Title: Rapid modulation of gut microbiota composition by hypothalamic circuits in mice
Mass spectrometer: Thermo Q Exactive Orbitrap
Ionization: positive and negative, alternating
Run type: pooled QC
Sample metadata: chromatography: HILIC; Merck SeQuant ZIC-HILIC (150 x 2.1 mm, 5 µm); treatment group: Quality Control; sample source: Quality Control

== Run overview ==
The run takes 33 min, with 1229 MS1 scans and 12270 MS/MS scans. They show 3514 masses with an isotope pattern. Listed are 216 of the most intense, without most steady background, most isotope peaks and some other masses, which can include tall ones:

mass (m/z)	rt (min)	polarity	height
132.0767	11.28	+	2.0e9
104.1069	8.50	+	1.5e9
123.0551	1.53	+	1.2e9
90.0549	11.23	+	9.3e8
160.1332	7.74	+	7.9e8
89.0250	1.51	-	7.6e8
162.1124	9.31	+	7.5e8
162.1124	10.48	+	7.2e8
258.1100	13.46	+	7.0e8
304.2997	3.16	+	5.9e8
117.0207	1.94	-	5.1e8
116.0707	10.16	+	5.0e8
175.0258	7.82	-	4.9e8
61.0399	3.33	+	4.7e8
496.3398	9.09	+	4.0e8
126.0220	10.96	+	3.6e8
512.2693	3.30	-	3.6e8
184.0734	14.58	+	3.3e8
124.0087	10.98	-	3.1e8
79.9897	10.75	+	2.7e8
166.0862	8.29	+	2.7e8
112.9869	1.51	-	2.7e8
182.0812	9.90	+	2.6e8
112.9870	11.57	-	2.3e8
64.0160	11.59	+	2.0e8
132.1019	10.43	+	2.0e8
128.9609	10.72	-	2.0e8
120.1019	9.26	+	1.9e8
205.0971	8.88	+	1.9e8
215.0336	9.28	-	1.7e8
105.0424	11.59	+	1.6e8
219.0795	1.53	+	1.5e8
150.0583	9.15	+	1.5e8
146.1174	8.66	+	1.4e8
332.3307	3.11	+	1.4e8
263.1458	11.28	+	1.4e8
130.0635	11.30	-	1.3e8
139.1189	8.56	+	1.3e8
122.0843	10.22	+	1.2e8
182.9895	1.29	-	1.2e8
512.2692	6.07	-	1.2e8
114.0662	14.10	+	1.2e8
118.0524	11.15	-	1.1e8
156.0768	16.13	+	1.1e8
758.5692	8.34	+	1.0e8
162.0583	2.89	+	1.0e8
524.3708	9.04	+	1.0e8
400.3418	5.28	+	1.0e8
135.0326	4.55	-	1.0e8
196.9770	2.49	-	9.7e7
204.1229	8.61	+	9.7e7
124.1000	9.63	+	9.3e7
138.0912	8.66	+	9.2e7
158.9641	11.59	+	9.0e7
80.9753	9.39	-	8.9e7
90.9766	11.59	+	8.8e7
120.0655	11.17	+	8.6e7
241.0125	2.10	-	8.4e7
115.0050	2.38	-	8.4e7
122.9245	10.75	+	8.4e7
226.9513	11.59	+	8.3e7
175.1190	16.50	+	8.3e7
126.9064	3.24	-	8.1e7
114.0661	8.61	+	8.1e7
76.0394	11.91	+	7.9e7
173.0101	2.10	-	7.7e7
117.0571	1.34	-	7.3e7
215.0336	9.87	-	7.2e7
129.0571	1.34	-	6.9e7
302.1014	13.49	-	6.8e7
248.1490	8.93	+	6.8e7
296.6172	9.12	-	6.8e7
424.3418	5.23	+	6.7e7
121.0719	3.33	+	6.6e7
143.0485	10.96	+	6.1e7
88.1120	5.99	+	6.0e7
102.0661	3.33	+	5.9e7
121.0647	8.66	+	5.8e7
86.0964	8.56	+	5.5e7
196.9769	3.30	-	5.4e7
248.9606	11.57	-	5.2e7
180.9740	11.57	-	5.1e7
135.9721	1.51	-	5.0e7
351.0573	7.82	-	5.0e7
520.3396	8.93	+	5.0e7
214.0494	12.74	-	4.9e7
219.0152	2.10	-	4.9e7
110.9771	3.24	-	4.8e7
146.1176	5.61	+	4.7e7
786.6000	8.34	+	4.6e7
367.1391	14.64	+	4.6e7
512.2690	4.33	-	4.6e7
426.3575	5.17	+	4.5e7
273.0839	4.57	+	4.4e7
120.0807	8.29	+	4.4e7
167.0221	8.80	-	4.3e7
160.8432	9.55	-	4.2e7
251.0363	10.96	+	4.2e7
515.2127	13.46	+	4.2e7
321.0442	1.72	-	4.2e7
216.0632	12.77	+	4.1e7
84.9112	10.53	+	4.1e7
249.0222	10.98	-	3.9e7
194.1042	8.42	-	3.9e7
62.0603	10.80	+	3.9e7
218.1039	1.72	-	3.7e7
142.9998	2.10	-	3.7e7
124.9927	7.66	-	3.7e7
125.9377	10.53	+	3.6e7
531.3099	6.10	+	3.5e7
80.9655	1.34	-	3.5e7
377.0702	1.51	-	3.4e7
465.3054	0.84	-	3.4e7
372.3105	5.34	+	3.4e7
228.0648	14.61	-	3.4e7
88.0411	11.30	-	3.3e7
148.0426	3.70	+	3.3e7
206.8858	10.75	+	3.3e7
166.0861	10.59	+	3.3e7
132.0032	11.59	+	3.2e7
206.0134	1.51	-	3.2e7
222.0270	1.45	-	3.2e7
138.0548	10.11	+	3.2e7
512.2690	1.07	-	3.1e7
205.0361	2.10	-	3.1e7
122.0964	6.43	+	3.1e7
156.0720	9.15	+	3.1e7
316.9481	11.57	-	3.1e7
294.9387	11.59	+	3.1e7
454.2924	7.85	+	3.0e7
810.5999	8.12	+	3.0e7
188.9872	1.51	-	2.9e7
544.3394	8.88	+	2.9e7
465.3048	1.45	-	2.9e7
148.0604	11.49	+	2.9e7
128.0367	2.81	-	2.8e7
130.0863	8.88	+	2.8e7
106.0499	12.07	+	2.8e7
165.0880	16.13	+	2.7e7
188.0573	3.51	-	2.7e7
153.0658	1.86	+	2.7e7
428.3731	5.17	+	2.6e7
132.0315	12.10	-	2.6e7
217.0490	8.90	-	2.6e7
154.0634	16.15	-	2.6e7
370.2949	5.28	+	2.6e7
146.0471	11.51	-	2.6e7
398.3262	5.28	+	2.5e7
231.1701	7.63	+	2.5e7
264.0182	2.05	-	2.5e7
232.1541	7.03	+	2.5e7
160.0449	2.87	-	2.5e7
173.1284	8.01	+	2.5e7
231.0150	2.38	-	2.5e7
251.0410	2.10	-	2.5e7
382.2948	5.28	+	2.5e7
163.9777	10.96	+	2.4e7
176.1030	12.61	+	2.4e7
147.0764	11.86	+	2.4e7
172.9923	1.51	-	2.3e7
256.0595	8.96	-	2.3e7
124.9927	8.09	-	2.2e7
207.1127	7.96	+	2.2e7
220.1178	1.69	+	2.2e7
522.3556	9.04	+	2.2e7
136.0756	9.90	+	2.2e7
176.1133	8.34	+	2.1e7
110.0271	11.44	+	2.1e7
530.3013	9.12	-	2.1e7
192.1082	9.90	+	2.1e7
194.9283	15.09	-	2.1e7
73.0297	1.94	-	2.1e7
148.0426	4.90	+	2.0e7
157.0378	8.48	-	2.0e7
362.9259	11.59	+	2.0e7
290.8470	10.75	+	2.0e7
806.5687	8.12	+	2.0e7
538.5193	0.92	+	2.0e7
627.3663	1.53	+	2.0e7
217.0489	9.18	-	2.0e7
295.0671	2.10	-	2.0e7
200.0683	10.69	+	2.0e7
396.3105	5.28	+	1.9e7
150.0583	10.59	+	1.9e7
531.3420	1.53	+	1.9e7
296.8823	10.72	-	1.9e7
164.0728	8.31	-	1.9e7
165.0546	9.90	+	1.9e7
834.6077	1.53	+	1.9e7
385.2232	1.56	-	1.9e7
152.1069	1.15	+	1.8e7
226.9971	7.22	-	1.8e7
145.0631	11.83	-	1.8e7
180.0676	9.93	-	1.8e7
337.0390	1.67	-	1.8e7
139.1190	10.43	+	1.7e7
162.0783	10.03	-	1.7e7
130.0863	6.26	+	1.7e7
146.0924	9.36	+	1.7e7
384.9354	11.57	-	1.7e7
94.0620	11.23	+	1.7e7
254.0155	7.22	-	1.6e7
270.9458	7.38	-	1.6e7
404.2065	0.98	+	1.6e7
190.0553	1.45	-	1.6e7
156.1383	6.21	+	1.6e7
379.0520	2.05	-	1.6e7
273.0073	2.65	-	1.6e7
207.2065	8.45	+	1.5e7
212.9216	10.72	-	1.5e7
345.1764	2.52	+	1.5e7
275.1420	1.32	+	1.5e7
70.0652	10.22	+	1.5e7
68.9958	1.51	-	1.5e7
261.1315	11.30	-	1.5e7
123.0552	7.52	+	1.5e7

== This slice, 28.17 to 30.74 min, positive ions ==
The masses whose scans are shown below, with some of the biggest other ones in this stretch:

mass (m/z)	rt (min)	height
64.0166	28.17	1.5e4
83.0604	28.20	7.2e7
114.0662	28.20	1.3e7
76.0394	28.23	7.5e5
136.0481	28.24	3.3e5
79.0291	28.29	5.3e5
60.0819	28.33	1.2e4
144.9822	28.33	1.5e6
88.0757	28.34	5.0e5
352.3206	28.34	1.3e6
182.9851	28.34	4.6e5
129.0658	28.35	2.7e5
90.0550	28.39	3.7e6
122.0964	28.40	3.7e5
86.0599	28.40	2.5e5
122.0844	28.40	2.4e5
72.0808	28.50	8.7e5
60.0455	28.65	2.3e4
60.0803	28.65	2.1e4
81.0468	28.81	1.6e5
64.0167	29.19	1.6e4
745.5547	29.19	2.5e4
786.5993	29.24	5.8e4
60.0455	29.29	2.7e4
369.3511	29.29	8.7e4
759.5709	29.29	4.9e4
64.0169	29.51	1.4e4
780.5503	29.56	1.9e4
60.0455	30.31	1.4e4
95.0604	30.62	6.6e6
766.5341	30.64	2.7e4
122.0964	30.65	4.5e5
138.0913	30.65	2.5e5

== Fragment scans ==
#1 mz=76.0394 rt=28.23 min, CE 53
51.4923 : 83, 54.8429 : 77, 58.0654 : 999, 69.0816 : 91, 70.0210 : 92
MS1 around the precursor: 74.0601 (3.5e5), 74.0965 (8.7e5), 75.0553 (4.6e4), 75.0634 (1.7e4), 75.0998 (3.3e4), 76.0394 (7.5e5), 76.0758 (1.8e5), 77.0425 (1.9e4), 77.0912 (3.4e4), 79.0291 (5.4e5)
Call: Best ion formula, uncertain: C2H6NO2+. Much of the strong signal is not assigned to this ion.

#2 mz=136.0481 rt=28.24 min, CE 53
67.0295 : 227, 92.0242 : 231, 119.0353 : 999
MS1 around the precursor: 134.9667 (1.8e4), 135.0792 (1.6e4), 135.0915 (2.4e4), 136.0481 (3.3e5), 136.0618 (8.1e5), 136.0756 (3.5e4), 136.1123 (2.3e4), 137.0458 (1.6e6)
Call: Best ion formula, uncertain: C4H7N3NaO+. The spectrum may be mixed.

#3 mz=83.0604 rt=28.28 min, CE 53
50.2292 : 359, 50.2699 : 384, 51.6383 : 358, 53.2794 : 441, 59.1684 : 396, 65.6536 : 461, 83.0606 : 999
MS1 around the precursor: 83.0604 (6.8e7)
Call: The ion is C4H7N2+. A better scan would help confirm this. Much of the strong signal is not assigned to this ion.

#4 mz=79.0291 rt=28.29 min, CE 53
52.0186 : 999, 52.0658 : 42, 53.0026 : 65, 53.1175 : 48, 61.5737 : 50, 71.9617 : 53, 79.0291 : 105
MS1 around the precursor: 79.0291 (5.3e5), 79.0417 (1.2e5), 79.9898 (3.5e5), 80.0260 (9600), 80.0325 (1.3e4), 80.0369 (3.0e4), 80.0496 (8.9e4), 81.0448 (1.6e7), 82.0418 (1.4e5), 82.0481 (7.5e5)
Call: Likely formula C4H2N2 ([M+H]+, ion C4H3N2+). Confidence 0.81.
Peaks:
52.0186 = C3H2N+ loss of HCN
79.0291 = precursor

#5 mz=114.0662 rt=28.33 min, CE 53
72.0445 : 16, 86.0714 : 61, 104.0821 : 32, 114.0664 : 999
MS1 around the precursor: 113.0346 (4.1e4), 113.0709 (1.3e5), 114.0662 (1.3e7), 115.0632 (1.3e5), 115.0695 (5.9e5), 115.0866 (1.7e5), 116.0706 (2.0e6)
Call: [M+H]+ of C4H7N3O, probably Creatinine, CN1CC(=O)NC1=N. Confidence 0.71.
Possible structures (probability):
Creatinine, CN1CC(=O)NC1=N as [M+H]+, p=71%
Creatine, CN(CC(=O)O)C(=N)N as [M+H-H2O]+, p=5%
none of these, p=24%
Peaks:
72.0445 = C3H6NO+ loss of CH2N2
86.0714 = C3H8N3+ loss of CO
114.0664 = precursor

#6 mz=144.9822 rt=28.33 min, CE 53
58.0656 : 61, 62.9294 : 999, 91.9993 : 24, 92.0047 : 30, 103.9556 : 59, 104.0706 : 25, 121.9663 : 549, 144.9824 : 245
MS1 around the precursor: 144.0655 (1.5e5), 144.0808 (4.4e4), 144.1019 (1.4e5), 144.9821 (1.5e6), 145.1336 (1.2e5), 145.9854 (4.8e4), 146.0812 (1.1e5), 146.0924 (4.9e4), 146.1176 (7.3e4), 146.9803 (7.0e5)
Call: Reads as inorganic or metal-containing ion. Confidence 0.80.

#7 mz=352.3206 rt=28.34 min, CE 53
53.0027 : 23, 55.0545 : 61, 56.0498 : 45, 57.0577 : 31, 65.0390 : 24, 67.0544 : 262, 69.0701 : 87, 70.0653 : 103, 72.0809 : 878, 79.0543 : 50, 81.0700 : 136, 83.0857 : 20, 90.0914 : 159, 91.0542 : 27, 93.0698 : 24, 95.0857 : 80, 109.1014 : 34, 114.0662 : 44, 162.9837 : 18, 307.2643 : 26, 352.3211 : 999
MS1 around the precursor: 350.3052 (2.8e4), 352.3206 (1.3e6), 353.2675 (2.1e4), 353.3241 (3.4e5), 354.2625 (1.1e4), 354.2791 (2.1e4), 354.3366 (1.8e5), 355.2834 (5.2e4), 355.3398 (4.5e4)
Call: [M+H]+ of C22H41NO2; a weak lead is 2-(dimethylamino)ethyl (9Z,12Z)-octadeca-9,12-dienoate, CCCCCC=CCC=CCCCCCCCC(=O)OCCN(C)C or something close to it. Confidence 0.56. Class: Fatty Acyls.
Peaks:
55.0545 = C4H7+
56.0498 = C3H6N+
67.0544 = C5H7+
69.0701 = C5H9+
70.0653 = C4H8N+
72.0809 = C4H10N+
79.0543 = C6H7+
81.0700 = C6H9+
90.0914 = C4H12NO+
95.0857 = C7H11+
352.3211 = precursor

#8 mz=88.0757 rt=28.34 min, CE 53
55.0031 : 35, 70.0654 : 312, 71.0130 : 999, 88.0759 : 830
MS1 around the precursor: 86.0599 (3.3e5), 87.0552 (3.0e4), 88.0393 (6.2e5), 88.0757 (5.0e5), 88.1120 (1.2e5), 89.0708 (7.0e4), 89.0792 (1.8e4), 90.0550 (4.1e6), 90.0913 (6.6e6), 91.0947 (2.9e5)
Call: Likely formula C4H9NO ([M+H]+, ion C4H10NO+). The spectrum may be mixed.

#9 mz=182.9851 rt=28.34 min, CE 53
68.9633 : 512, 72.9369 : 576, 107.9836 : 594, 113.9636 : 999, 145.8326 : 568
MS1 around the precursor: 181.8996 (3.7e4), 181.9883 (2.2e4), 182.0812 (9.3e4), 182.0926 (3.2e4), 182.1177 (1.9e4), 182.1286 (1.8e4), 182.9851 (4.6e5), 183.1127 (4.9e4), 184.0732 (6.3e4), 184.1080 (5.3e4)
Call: Reads as inorganic or metal-containing ion. Confidence 0.65.

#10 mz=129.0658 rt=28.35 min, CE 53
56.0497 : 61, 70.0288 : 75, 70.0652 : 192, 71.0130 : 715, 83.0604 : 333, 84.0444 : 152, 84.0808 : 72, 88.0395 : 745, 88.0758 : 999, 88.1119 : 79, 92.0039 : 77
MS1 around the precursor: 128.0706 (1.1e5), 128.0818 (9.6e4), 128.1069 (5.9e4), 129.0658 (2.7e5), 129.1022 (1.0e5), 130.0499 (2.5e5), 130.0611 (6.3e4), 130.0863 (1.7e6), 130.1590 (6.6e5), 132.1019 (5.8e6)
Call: The ion is C5H9N2O2+. Confidence 1.00. Class: Carboxylic acids and derivatives.
Peaks:
56.0497 = C3H6N+ loss of C2H3NO2
70.0288 = C3H4NO+ loss of C2H5NO
70.0652 = C4H8N+ loss of CHNO2
71.0130 = C3H3O2+ loss of C2H6N2
83.0604 = C4H7N2+ loss of CH2O2
84.0444 = C4H6NO+ loss of CH3NO
88.0395 = C3H6NO2+ loss of C2H3N

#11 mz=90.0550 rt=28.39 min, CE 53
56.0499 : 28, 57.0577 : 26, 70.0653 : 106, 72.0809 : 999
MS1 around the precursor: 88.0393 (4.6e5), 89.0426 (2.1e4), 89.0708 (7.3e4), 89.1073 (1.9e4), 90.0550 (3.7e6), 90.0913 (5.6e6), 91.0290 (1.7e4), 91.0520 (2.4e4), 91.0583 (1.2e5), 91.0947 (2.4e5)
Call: The ion is C3H8NO2+. Much of the strong signal is not assigned to this ion. The spectrum may be mixed.

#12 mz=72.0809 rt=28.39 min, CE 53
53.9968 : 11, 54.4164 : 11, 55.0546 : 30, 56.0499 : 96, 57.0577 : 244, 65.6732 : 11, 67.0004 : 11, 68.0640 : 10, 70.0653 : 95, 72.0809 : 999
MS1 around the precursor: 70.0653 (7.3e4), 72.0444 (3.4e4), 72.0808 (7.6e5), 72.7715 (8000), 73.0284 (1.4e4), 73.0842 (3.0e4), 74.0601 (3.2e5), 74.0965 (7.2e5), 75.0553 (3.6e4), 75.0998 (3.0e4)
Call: The ion is C4H10N+. Confidence 1.00.
Peaks:
55.0546 = C4H7+ loss of NH3
56.0499 = C3H6N+ loss of CH4
72.0809 = precursor

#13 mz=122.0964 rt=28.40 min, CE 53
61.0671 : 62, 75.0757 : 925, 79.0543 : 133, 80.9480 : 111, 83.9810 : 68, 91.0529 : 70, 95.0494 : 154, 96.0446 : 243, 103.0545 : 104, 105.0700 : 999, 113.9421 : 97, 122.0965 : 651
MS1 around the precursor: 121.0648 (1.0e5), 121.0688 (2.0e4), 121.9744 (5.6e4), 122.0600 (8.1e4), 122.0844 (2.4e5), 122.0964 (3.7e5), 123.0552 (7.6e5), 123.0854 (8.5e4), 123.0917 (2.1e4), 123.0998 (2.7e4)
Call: The ion is C8H12N+. A better scan would help confirm this. The spectrum may be mixed.

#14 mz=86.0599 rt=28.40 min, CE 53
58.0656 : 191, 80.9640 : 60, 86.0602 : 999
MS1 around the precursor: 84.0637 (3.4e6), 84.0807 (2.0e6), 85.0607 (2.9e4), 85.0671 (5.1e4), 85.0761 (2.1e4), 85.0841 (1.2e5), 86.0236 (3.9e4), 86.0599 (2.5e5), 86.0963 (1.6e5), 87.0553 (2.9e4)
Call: The ion is C4H8NO+. A better scan would help confirm this. Confidence 0.97.
Peaks:
58.0656 = C3H8N+ loss of CO
86.0602 = precursor

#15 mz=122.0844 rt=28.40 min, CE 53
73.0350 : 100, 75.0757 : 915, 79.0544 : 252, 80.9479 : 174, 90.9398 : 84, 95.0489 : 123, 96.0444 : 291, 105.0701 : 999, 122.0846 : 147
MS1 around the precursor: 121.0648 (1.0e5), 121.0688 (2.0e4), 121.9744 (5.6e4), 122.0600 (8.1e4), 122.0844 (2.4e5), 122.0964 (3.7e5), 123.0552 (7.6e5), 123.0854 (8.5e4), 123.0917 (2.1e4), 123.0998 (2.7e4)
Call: Small ions: 79.0544 C6H7+. The spectrum may be mixed.

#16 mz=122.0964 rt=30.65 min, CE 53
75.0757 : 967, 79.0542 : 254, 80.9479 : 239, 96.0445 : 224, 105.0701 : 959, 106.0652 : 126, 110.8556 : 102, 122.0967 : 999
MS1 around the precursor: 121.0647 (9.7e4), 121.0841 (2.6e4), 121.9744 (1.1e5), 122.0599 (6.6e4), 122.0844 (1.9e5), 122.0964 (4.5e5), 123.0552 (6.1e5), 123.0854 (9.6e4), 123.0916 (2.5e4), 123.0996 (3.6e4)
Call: Tentatively Phenethylamine, NCCc1ccccc1 (C8H11N, [M+H]+).

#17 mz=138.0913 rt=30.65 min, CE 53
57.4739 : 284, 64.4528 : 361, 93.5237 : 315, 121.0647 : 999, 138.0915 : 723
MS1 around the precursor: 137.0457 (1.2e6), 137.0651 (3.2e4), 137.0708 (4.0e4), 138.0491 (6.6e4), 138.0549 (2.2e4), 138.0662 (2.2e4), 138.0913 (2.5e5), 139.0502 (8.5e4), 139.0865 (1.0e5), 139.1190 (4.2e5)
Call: The ion is C8H12NO+. A better scan would help confirm this. Confidence 0.98.
Peaks:
121.0647 = C8H9O+ loss of NH3
138.0915 = precursor

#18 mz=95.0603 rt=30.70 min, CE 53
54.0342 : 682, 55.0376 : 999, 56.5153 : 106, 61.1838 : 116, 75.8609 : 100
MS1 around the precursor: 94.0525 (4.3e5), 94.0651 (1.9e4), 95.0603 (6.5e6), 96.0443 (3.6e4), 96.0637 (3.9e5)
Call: The ion is C5H7N2+. Much of the strong signal is not assigned to this ion.

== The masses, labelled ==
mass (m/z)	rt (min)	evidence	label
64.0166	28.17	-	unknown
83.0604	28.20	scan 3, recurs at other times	probably C4H7N2+ (the spectrum may be mixed) (perhaps background, or a peak's tail)
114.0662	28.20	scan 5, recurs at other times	likely Creatinine, C4H7N3O [M+H]+ (perhaps background, or a peak's tail)
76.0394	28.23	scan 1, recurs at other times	tentatively C2H6NO2+ (the spectrum may be mixed) (perhaps background, or a peak's tail)
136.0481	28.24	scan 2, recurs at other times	tentatively C4H7N3NaO+ (the spectrum may be mixed) (perhaps background, or a peak's tail)
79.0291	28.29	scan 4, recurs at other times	probably C4H2N2 [M+H]+ (perhaps background, or a peak's tail)
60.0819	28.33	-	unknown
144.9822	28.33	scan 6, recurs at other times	probably an inorganic or metal-containing ion (perhaps background, or a peak's tail)
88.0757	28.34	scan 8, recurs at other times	probably C4H9NO [M+H]+ (the spectrum may be mixed) (perhaps background, or a peak's tail)
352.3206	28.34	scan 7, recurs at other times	tentatively 2-(dimethylamino)ethyl (9Z,12Z)-octadeca-9,12-dienoate or an isomer, C22H41NO2 [M+H]+ (perhaps background, or a peak's tail)
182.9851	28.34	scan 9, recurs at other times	probably an inorganic or metal-containing ion (perhaps background, or a peak's tail)
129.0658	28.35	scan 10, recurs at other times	C5H9N2O2+ (perhaps background, or a peak's tail)
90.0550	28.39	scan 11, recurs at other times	probably C3H8NO2+ (the spectrum may be mixed) (perhaps background, or a peak's tail)
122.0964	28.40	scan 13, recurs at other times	probably C8H12N+ (the spectrum may be mixed) (perhaps background, or a peak's tail)
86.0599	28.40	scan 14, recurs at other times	probably C4H8NO+ (perhaps background, or a peak's tail)
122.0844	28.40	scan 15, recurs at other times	unknown (perhaps background, or a peak's tail)
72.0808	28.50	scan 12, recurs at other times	C4H10N+ (perhaps background, or a peak's tail)
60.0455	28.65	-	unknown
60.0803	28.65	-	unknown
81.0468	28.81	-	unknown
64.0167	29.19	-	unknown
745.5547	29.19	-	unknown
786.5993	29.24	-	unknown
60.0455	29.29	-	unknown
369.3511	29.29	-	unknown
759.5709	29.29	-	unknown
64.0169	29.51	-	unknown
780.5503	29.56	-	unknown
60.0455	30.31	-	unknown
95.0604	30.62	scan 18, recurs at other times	probably C5H7N2+ (the spectrum may be mixed) (perhaps background, or a peak's tail)
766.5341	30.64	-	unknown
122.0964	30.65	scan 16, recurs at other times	tentatively Phenethylamine, C8H11N [M+H]+ (perhaps background, or a peak's tail)
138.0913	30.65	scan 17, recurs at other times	probably C8H12NO+ (perhaps background, or a peak's tail)